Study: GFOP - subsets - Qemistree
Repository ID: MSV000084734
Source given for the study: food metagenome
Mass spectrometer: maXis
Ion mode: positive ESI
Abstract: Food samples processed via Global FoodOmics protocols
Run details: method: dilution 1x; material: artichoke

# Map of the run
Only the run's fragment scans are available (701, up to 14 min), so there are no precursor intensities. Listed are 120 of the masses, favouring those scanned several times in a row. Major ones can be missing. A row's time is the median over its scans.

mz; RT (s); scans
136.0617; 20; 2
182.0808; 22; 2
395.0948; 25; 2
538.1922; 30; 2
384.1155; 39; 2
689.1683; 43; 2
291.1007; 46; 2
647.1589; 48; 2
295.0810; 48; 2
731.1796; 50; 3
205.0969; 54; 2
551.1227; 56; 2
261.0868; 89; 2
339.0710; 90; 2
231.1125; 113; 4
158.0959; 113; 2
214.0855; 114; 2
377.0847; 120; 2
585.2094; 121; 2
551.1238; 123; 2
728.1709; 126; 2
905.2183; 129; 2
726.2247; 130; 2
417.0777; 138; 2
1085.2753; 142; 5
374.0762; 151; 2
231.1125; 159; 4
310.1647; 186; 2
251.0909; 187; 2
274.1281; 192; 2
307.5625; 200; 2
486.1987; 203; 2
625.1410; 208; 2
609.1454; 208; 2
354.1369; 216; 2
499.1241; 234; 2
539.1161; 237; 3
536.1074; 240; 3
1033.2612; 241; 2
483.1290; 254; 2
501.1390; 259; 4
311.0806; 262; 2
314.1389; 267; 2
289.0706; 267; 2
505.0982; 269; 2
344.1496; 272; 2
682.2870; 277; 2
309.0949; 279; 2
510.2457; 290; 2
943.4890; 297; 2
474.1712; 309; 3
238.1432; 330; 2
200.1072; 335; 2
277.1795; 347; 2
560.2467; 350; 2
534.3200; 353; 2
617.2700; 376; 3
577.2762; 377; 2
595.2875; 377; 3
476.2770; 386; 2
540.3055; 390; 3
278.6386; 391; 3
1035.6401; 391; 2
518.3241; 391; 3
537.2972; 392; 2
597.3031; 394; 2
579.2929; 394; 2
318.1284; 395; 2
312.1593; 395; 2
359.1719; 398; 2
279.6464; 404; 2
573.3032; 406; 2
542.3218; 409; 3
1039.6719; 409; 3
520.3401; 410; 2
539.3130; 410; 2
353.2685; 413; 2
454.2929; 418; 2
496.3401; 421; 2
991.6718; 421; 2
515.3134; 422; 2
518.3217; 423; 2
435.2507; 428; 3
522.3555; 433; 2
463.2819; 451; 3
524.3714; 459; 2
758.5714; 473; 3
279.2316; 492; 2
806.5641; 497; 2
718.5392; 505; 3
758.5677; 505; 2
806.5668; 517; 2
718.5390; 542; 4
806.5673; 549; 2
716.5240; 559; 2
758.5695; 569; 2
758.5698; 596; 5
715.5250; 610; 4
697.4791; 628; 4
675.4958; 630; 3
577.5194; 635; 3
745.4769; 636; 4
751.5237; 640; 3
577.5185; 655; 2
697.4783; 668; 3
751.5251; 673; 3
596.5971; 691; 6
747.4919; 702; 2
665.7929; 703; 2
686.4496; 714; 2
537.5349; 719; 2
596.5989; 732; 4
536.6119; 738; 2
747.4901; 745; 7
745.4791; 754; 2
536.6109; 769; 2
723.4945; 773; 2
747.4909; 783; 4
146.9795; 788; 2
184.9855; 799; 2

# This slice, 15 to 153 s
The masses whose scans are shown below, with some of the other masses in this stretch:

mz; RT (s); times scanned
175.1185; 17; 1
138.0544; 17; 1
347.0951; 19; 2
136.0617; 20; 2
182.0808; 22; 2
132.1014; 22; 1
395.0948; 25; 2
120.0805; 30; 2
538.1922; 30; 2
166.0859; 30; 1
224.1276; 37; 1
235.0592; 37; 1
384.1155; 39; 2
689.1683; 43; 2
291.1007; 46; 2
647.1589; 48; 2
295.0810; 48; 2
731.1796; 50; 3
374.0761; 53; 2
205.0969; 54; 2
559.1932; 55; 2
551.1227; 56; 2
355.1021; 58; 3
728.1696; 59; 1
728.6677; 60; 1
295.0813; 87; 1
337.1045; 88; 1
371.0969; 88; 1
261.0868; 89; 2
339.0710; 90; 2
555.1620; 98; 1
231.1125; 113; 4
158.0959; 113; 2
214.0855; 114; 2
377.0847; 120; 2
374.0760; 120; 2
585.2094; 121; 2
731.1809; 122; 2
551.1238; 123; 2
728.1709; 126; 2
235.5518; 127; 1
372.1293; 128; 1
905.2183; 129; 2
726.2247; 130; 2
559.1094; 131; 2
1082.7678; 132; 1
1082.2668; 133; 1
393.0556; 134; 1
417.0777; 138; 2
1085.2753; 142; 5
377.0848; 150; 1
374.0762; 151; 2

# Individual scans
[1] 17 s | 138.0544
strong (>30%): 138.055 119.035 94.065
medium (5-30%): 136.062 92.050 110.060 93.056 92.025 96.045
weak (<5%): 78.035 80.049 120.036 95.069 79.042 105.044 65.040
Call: The ion is C7H8NO2+. Confidence 1.00. Class: Pyridines and derivatives.
Annotated peaks:
- 138.055 precursor
- 110.060 C6H8NO+ loss of CO
- 94.065 C6H8N+ loss of CO2
- 93.056 C6H7N+•
- 92.050 C6H6N+ loss of CH2O2
- 92.025 C6H4O+•
- 80.049 C5H6N+ loss of C2H2O2
- 78.035 C5H4N+ loss of C2H4O2

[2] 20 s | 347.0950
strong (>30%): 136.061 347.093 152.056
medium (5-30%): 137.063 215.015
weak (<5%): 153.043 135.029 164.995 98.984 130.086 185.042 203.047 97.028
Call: Best ion formula, uncertain: C12H20NaO10+. This scan alone may not settle the call. Much of the strong signal is not assigned to this ion.

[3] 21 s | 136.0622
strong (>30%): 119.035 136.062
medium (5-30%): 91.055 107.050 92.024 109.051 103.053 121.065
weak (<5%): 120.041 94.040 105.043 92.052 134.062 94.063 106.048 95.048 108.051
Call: The ion is C5H6N5+. This scan alone may not settle the call. Confidence 0.98.
Annotated peaks:
- 136.062 precursor
- 119.035 C5H3N4+ loss of NH3
- 109.051 C4H5N4+ loss of HCN
- 94.040 C4H4N3+ loss of CH2N2
- 92.024 C4H2N3+ loss of CH4N2

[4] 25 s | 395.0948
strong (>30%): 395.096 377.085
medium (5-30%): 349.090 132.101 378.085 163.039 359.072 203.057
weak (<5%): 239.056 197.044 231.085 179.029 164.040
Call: Best ion formula, uncertain: C16H20NaO10+. This ion alone may not settle the call. Confidence 0.53.
Annotated peaks:
- 395.096 precursor
- 377.085 C16H18NaO9+ loss of H2O
- 349.090 C15H18NaO8+ loss of CH2O2
- 231.085 C10H15O6+
- 197.044 C9H9O5+
- 163.039 C9H7O3+

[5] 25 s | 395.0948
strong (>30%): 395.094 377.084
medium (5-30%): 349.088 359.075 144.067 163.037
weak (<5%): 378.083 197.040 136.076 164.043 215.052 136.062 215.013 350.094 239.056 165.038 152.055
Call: Best ion formula, uncertain: C16H20NaO10+. This ion alone may not settle the call. Confidence 0.76.
Annotated peaks:
- 395.094 precursor
- 377.084 C16H18NaO9+ loss of H2O
- 349.088 C15H18NaO8+ loss of CH2O2
- 215.052 C7H12NaO6+

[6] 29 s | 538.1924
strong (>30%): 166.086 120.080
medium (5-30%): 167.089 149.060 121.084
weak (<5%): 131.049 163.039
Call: Best ion formula, uncertain: C25H32NO12+. Confidence 0.51.
Annotated peaks:
- 166.086 C9H12NO2+
- 149.060 C9H9O2+
- 120.080 C8H10N+

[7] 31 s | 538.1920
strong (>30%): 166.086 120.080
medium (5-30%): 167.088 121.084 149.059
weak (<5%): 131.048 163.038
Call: Best ion formula, uncertain: C25H32NO12+. Confidence 0.51.
Annotated peaks:
- 166.086 C9H12NO2+
- 149.059 C9H9O2+
- 120.080 C8H10N+

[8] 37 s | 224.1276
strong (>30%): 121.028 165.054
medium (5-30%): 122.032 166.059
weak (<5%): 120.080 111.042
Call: Likely formula C12H18NO3 ([M]+, ion C12H18NO3+). Confidence 0.76.
Possible structures for C12H18NO3 [M]+ (probability):
- 31% 4-Hydroxybenzoylcholine, C[N+](C)(C)CCOC(=O)c1ccc(O)cc1
- 69% not listed
Annotated peaks:
- 165.054 C9H9O3+ loss of C3H9N
- 121.028 C7H5O2+

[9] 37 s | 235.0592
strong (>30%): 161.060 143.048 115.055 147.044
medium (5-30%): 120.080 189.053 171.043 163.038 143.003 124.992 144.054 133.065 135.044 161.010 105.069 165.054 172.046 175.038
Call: Losses from the precursor: CH2O2 to 189.053, CH2O2 + H2O to 171.043, C2H2O3 to 161.060. Fragments with one fitting formula: 144.054 C8H6N3+, 115.055 C9H7+, 105.069 C8H9+. No confident formula. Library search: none.

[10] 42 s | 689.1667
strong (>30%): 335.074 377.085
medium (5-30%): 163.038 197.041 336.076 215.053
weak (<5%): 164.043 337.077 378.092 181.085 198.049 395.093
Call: Formula candidates: C30H34NaO17+, score 0.53. Top candidate: [M+Na]+ of C30H34O17. If C30H34NaO17+: fragments: 215.053 C7H12NaO6+, 197.041 C7H10NaO5+, 163.038 C9H7O3+. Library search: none.

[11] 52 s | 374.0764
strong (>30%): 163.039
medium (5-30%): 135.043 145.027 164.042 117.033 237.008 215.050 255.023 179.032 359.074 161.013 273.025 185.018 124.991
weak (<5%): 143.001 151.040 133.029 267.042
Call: No confident formula. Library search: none.

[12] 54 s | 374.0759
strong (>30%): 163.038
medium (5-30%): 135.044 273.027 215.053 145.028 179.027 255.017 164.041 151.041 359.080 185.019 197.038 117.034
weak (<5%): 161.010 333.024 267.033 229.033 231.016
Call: Formula candidates: C15H15F3N3O3S+, score 0.64. Top candidate: [M+H]+ of C15H14F3N3O3S. If C15H15F3N3O3S+: fragment formulas: 229.033 C10H10FO3S+, 179.027 C8H7N2OS+, 145.028 C9H5O2+. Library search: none.

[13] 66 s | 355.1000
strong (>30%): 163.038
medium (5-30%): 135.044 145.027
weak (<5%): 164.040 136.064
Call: Likely Chlorogenic Acid, O=C(C=Cc1ccc(O)c(O)c1)OC1CC(O)(C(=O)O)CC(O)C1O (C16H18O9, [M+H]+). Confidence 0.87. Class: Cinnamic acids and derivatives.
Possible structures for C16H18O9 [M+H]+ (probability):
- 87% Chlorogenic Acid, O=C(C=Cc1ccc(O)c(O)c1)OC1CC(O)(C(=O)O)CC(O)C1O
- 4% Cryptochlorogenic acid, O=C(C=Cc1ccc(O)c(O)c1)OC1C(O)CC(O)(C(=O)O)CC1O
- 9% not listed
Annotated peaks:
- 163.038 C9H7O3+ caffeoyl acylium
- 145.027 C9H5O2+
- 135.044 C8H7O2+

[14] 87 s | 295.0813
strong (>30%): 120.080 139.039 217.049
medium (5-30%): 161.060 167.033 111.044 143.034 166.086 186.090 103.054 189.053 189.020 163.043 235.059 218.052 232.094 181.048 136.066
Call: Fragments with one fitting formula: 139.039 C7H7O3+, 120.080 C8H10N+, 111.044 C6H7O2+, 103.054 C8H7+. Often a marker: 120.080 (phenylalanine immonium); isomers are possible. No confident formula. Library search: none.

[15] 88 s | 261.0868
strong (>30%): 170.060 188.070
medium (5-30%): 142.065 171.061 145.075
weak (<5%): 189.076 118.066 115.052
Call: [M+H]+ of C13H12N2O4; best candidate, uncertain: O=C(O)C1Cc2c([nH]c3ccccc23)C(C(=O)O)N1. Confidence 0.59.
Possible structures for C13H12N2O4 [M+H]+ (probability):
- 59% O=C(O)C1Cc2c([nH]c3ccccc23)C(C(=O)O)N1
- 41% not listed
Annotated peaks:
- 188.070 C11H10NO2+ loss of C2H3NO2
- 170.060 C11H8NO+ loss of C2H5NO3
- 145.075 C9H9N2+
- 142.065 C10H8N+

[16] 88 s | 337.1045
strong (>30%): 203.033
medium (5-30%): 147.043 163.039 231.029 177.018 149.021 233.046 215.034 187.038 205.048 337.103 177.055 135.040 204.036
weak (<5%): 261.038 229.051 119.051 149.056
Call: Likely Diethylene glycol dibenzoate, O=C(OCCOCCOC(=O)c1ccccc1)c1ccccc1 (C18H18O5, [M+Na]+). This ion alone may not settle the call. Confidence 0.76.
Annotated peaks:
- 337.103 precursor
- 231.029 C12H7O5+
- 215.034 C12H7O4+
- 205.048 C11H9O4+
- 203.033 C11H7O4+
- 187.038 C11H7O3+
- 177.055 C10H9O3+
- 177.018 C9H5O4+
- 163.039 C9H7O3+
- 149.021 C6H6NaO3+
- 147.043 C9H7O2+

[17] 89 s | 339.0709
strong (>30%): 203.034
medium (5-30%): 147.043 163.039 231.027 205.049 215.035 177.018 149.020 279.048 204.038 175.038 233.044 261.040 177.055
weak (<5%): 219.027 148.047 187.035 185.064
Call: Likely formula C15H14O9 ([M+H]+, ion C15H15O9+). Confidence 0.79.
Annotated peaks:
- 279.048 C13H11O7+ loss of C2H4O2
- 233.044 C12H9O5+
- 205.049 C11H9O4+
- 203.034 C11H7O4+
- 177.055 C10H9O3+
- 177.018 C9H5O4+
- 175.038 C10H7O3+
- 163.039 C9H7O3+
- 147.043 C9H7O2+

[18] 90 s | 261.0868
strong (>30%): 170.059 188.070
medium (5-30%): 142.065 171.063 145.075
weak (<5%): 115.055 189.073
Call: [M+H]+ of C13H12N2O4; best candidate, uncertain: O=C(O)C1Cc2c([nH]c3ccccc23)C(C(=O)O)N1. Confidence 0.59.
Possible structures for C13H12N2O4 [M+H]+ (probability):
- 59% O=C(O)C1Cc2c([nH]c3ccccc23)C(C(=O)O)N1
- 41% not listed
Annotated peaks:
- 188.070 C11H10NO2+ loss of C2H3NO2
- 170.059 C11H8NO+ loss of C2H5NO3
- 145.075 C9H9N2+
- 142.065 C10H8N+

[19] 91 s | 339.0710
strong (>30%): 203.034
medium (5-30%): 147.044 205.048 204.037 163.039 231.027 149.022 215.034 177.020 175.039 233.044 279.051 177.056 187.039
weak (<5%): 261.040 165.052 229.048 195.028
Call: Likely formula C15H14O9 ([M+H]+, ion C15H15O9+). Confidence 0.78.
Annotated peaks:
- 279.051 C13H11O7+ loss of C2H4O2
- 233.044 C12H9O5+
- 231.027 C12H7O5+
- 215.034 C12H7O4+
- 203.034 C11H7O4+
- 187.039 C11H7O3+
- 175.039 C10H7O3+
- 163.039 C9H7O3+
- 149.022 C8H5O3+
- 147.044 C9H7O2+

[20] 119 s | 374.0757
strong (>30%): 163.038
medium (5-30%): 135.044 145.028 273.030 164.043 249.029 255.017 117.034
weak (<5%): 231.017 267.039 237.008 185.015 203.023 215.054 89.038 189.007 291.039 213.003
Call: No confident formula. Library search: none.

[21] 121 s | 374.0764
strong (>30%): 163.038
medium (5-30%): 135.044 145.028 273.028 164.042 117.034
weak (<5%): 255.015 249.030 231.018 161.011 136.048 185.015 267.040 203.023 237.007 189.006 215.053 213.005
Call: No confident formula. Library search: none.

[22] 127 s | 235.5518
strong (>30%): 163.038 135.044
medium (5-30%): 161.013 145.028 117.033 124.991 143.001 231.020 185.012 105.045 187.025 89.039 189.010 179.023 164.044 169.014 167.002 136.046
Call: No confident formula. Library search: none.

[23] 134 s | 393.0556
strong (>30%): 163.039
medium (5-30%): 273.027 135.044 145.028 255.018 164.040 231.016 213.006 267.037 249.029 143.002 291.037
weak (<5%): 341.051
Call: Best ion formula, uncertain: C16H18KO9+. This ion alone may not settle the call. Confidence 0.56.
Annotated peaks:
- 163.039 C9H7O3+
- 145.028 C9H5O2+
- 135.044 C8H7O2+

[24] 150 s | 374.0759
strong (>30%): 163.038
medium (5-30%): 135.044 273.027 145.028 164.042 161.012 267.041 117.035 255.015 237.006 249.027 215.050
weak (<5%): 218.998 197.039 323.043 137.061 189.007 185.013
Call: Formula candidates: C15H15F3N3O3S+, score 0.65. Top candidate: [M+H]+ of C15H14F3N3O3S. If C15H15F3N3O3S+: assigned product ions: 249.027 C12H4F3N2O+, 135.044 C8H7O2+. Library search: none.

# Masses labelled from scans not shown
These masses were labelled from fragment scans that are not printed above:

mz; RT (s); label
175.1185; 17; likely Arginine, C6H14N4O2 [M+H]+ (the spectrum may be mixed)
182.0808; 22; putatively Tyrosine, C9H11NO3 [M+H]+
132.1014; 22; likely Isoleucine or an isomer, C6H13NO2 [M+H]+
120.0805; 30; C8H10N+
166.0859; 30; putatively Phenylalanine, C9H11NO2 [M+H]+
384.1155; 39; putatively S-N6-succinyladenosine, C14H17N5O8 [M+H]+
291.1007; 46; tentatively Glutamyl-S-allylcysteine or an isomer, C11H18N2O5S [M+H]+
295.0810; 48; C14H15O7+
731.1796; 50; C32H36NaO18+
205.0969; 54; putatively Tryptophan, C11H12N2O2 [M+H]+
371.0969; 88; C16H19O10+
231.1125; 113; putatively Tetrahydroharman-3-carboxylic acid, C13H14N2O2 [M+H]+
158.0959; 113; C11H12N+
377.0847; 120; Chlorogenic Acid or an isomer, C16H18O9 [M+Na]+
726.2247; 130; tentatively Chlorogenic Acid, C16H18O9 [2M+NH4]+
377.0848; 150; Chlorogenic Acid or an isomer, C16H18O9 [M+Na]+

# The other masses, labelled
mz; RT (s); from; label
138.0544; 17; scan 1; C7H8NO2+
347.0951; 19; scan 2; tentatively C12H20NaO10+ (the spectrum may be mixed)
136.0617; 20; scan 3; probably C5H6N5+
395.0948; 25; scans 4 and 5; tentatively C16H20NaO10+
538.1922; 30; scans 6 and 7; tentatively C25H32NO12+
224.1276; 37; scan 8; probably C12H18NO3 [M]+
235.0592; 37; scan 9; no label
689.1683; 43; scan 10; no label
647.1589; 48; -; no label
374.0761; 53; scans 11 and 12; no label
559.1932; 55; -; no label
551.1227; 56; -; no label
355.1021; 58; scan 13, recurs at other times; likely Chlorogenic Acid, C16H18O9 [M+H]+ (perhaps background, or a peak's tail)
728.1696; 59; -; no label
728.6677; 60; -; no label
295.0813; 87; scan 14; no label
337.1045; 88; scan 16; likely Diethylene glycol dibenzoate, C18H18O5 [M+Na]+, usually a lab contaminant
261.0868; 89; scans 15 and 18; tentatively O=C(O)C1Cc2c([nH]c3ccccc23)C(C(=O)O)N1, C13H12N2O4 [M+H]+
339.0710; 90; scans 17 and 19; probably C15H14O9 [M+H]+
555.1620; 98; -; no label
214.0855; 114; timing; probably [M+H-NH3]+ of the molecule that gives 231.1125 (putatively Tetrahydroharman-3-carboxylic acid)
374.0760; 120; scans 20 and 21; no label
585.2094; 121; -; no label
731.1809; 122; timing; probably [2M+Na]+ of the molecule that gives 377.0847 (Chlorogenic Acid or an isomer)
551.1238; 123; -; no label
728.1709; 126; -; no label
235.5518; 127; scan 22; no label
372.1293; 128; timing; probably [M+NH4]+ of the molecule that gives 726.2247 (tentatively Chlorogenic Acid)
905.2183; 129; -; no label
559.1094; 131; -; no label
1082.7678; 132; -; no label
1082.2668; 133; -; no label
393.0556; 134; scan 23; tentatively C16H18KO9+
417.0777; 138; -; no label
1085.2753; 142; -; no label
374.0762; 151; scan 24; no label

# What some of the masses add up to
- At 113 s, 2 masses probably come from one molecule, putatively Tetrahydroharman-3-carboxylic acid (C13H14N2O2): 231.1125 [M+H]+ and 214.0855 [M+H-NH3]+.
- At 120 s, 2 masses probably come from one molecule, Chlorogenic Acid or an isomer (C16H18O9): 377.0847 [M+Na]+ and 731.1809 [2M+Na]+.
- At 130 s, 2 masses probably come from one molecule, tentatively Chlorogenic Acid (C16H18O9): 726.2247 [2M+NH4]+ and 372.1293 [M+NH4]+.